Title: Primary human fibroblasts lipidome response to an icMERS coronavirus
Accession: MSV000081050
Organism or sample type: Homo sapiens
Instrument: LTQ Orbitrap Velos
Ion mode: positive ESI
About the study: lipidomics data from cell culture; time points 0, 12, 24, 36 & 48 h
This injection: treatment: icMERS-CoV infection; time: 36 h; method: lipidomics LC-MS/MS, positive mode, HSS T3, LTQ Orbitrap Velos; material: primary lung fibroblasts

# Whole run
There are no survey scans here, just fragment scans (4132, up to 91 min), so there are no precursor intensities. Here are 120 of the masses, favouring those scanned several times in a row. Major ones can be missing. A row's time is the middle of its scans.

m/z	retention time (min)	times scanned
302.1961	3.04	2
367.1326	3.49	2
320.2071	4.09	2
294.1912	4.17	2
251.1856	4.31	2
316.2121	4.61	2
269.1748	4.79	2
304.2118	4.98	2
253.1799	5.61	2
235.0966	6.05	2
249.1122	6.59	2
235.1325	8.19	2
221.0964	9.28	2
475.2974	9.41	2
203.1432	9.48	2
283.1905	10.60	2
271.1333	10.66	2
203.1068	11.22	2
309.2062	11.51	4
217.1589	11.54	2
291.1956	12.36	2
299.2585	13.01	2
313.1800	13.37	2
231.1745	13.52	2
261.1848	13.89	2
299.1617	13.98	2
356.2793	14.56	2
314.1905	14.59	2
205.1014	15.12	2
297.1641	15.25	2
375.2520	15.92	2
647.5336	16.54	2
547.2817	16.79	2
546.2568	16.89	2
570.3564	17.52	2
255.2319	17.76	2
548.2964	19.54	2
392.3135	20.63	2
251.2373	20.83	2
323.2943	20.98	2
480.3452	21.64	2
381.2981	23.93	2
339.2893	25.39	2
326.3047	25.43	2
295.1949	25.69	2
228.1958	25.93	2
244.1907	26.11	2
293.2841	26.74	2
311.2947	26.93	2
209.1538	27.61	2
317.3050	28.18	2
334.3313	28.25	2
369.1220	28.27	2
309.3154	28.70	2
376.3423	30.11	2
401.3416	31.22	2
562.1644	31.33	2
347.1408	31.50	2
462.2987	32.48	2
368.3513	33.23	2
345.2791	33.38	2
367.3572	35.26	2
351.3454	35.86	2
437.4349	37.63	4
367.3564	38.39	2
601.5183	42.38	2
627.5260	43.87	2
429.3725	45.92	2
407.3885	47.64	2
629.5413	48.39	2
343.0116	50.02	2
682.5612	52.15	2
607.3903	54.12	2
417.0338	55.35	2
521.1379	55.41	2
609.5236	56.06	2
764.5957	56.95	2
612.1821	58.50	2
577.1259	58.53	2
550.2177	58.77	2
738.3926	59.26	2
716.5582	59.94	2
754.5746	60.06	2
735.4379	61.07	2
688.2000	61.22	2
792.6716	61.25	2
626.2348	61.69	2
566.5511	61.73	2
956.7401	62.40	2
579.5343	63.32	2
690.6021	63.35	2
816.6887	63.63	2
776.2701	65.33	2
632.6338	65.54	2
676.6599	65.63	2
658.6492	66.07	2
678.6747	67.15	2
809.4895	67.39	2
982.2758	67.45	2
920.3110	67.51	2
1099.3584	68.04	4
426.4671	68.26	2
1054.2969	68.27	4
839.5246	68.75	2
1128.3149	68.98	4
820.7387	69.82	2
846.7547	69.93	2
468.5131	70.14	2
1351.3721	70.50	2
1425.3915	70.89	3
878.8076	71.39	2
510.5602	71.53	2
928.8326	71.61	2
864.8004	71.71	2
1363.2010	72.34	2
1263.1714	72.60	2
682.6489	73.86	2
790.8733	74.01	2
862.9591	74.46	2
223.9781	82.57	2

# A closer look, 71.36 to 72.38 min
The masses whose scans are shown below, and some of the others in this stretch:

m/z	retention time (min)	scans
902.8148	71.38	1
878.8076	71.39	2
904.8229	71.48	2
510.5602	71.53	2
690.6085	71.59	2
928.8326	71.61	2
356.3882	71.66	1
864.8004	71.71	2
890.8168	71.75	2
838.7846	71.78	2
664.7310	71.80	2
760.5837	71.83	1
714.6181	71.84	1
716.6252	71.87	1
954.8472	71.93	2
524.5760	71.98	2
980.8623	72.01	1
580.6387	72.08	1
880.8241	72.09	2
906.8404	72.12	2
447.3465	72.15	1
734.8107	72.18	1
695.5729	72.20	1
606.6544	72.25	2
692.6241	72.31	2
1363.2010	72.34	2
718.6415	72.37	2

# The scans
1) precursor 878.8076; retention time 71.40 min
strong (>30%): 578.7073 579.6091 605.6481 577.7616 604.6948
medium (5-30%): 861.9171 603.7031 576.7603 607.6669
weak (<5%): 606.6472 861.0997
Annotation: Best ion formula, uncertain: C55H106NO6+. The selected precursor is its M+2 isotope peak.

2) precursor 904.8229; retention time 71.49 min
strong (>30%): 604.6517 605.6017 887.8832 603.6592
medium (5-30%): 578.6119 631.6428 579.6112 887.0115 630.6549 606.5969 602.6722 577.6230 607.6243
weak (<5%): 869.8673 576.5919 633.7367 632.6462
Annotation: Best ion formula, uncertain: C57H108NO6+. The selected precursor is its M+2 isotope peak.

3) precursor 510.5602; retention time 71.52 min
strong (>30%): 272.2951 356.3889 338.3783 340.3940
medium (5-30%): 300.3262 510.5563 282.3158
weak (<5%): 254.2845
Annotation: C34H72NO+; most likely C34H72NO as [M]+. No structure assigned. Confidence 0.77.
Chance of each structure for C34H72NO [M]+:
- CCCCCCCCCCCCCCCCC[N+](CCO)(CCCC)CCCCCCCCCCC (in silico): 0.14
- something else: 0.86
Peaks:
- m/z 272.2951 C17H38NO+
- m/z 282.3158 C19H40N+
- m/z 300.3262 C19H42NO+
- m/z 338.3783 C23H48N+ (C11H24O lost)
- m/z 340.3940 C23H50N+ (C11H22O lost)
- m/z 356.3889 C23H50NO+ (C11H22 lost)
- m/z 510.5563 C34H72NO+ (precursor)

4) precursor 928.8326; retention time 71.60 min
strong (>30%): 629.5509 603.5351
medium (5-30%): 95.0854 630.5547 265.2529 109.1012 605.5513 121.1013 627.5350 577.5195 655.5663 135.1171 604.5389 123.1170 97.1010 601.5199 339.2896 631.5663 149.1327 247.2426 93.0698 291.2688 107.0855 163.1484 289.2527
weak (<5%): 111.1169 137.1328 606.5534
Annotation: Lipid: TG 56:4 (C59H106O6, [M+NH4]+).
Peaks:
- m/z 93.0698 C7H9+
- m/z 95.0854 C7H11+
- m/z 97.1010 C7H13+
- m/z 107.0855 C8H11+
- m/z 109.1012 C8H13+
- m/z 111.1169 C8H15+
- m/z 121.1013 C9H13+
- m/z 123.1170 C9H15+
- m/z 135.1171 C10H15+
- m/z 137.1328 C10H17+
- m/z 149.1327 C11H17+
- m/z 163.1484 C12H19+
- m/z 247.2426 C18H31+
- m/z 265.2529 C18H33O+
- m/z 289.2527 C20H33O+
- m/z 291.2688 C20H35O+
- m/z 339.2896 C21H39O3+
- m/z 577.5195 C37H69O4+
- m/z 601.5199 C39H69O4+
- m/z 603.5351 C39H71O4+
- m/z 605.5513 C39H73O4+
- m/z 627.5350 C41H71O4+
- m/z 629.5509 C41H73O4+
- m/z 631.5663 C41H75O4+
- m/z 655.5663 C43H75O4+

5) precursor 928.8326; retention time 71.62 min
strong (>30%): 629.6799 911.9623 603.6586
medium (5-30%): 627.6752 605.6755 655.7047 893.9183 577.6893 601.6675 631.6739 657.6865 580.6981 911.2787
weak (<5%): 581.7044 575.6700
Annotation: Best ion formula, uncertain: C59H110NO6+.

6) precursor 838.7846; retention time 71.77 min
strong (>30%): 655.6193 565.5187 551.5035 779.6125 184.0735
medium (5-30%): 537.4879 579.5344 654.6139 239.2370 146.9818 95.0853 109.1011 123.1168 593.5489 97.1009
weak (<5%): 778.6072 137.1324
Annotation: Lipid: TG 49:0 (C52H100O6, [M+NH4]+).
Peaks:
- m/z 95.0853 C7H11+
- m/z 97.1009 C7H13+
- m/z 109.1011 C8H13+
- m/z 123.1168 C9H15+
- m/z 239.2370 C16H31O+
- m/z 537.4879 C34H65O4+
- m/z 551.5035 C35H67O4+
- m/z 565.5187 C36H69O4+
- m/z 579.5344 C37H71O4+
- m/z 593.5489 C38H73O4+

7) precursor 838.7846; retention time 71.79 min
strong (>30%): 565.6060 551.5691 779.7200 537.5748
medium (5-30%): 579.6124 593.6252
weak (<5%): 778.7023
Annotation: The ion is C52H104NO6+. A better scan would help confirm this.

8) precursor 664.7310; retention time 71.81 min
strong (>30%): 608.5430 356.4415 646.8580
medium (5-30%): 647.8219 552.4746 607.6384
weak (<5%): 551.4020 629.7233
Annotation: Reads as inorganic or metal-containing ion. Confidence 0.65.

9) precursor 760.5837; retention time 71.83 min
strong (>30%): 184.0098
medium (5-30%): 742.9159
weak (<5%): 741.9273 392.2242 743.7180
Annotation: The ion is C42H83NO8P+. A better scan would help confirm this.

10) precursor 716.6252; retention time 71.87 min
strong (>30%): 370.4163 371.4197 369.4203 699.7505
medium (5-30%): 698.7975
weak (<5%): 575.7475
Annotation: Best ion formula, uncertain: C49H80NO2+. The selected precursor is its M+2 isotope peak.

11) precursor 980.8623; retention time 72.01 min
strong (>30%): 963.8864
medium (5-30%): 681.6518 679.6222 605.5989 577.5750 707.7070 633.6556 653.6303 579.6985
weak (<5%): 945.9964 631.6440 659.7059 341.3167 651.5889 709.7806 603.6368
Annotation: Best ion formula, uncertain: C63H114NO6+.

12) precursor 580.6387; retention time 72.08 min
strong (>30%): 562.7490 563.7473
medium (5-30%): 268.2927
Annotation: Reads as inorganic or metal-containing ion. A better scan would help confirm this. Confidence 0.78.

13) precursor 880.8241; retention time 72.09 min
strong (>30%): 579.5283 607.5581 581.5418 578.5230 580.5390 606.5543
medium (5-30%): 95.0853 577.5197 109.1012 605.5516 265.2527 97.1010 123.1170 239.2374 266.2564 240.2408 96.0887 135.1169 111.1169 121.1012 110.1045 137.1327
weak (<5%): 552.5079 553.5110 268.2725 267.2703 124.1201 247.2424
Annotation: The ion is C55H108NO6+. The selected precursor is its M+2 isotope peak.

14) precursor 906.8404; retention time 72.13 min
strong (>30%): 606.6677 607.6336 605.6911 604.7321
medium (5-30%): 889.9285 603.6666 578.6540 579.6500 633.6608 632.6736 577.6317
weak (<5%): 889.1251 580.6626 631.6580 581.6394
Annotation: Best ion formula, uncertain: C57H110NO6+. The selected precursor is its M+2 isotope peak.

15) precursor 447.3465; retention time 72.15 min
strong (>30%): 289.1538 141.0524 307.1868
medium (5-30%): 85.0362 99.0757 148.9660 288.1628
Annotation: Best ion formula, uncertain: C28H47O4+. Some main peaks are unassigned, so the spectrum may be mixed.

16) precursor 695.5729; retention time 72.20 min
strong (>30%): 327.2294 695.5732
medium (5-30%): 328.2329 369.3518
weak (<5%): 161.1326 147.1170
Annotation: Likely the lipid CE 20:4 (C47H76O2, [M+Na]+). Confidence 0.80.
Peaks:
- m/z 327.2294 C20H32NaO2+
- m/z 369.3518 C27H45+
- m/z 695.5732 C47H76NaO2+ (precursor)

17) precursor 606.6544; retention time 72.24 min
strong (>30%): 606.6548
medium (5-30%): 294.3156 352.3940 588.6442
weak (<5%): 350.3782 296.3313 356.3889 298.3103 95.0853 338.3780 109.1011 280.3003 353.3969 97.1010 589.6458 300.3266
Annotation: Best ion formula, uncertain: C41H84NO+. Confidence 0.61.
Chance of each structure for C41H83NO [M+H]+:
- CCCCCCCCC=CCCCCCCCC[N+](C)([O-])CCCCCCCCCCCCCCCCCCCCCC (in silico): 0.19
- something else: 0.81
Peaks:
- m/z 95.0853 C7H11+
- m/z 294.3156 C20H40N+
- m/z 296.3313 C20H42N+
- m/z 298.3103 C19H40NO+
- m/z 338.3780 C23H48N+
- m/z 350.3782 C24H48N+
- m/z 352.3940 C24H50N+
- m/z 356.3889 C23H50NO+
- m/z 588.6442 C41H82N+ (H2O lost)
- m/z 606.6548 C41H84NO+ (precursor)

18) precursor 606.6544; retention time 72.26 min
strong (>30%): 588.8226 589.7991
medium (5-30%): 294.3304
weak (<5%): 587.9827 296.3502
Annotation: Reads as inorganic or metal-containing ion. Confidence 0.80.

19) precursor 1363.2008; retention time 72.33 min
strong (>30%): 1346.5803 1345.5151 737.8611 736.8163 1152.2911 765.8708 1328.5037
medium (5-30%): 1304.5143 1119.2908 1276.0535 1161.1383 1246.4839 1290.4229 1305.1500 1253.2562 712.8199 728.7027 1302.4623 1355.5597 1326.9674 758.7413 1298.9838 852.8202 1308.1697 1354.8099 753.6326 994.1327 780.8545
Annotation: Best ion formula, uncertain: C94H156NO4+. Another ion of the same compound would help confirm this. Some main peaks are unassigned, so the spectrum may be mixed.

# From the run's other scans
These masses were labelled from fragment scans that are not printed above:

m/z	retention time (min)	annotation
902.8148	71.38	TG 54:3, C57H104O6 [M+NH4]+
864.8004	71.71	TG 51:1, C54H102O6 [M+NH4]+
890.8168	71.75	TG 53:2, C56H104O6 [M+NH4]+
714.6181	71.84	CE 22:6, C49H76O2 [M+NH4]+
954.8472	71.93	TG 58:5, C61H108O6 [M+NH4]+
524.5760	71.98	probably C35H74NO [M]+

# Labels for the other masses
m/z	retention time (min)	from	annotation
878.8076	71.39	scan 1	perhaps an isotope peak of C55H106NO6+
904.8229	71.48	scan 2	perhaps an isotope peak of C57H108NO6+
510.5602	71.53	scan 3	probably C34H72NO [M]+
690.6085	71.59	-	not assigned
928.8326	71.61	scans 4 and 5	TG 56:4, C59H106O6 [M+NH4]+
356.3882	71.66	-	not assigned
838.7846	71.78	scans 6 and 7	TG 49:0, C52H100O6 [M+NH4]+
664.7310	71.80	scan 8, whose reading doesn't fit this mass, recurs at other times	not assigned (perhaps background, or a peak's tail)
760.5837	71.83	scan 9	probably C42H83NO8P+
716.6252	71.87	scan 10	perhaps an isotope peak of C49H80NO2+
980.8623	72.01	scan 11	tentatively C63H114NO6+
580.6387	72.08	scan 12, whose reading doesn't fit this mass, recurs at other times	not assigned (perhaps background, or a peak's tail)
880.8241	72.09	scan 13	perhaps an isotope peak of C55H108NO6+
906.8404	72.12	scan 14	perhaps an isotope peak of C57H110NO6+
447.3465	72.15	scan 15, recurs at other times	tentatively C28H47O4+ (the spectrum may be mixed) (perhaps background, or a peak's tail)
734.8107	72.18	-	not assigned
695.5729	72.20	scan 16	likely CE 20:4, C47H76O2 [M+Na]+
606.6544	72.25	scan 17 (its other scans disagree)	tentatively C41H84NO+
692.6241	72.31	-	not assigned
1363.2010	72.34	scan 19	tentatively C94H156NO4+ (the spectrum may be mixed)
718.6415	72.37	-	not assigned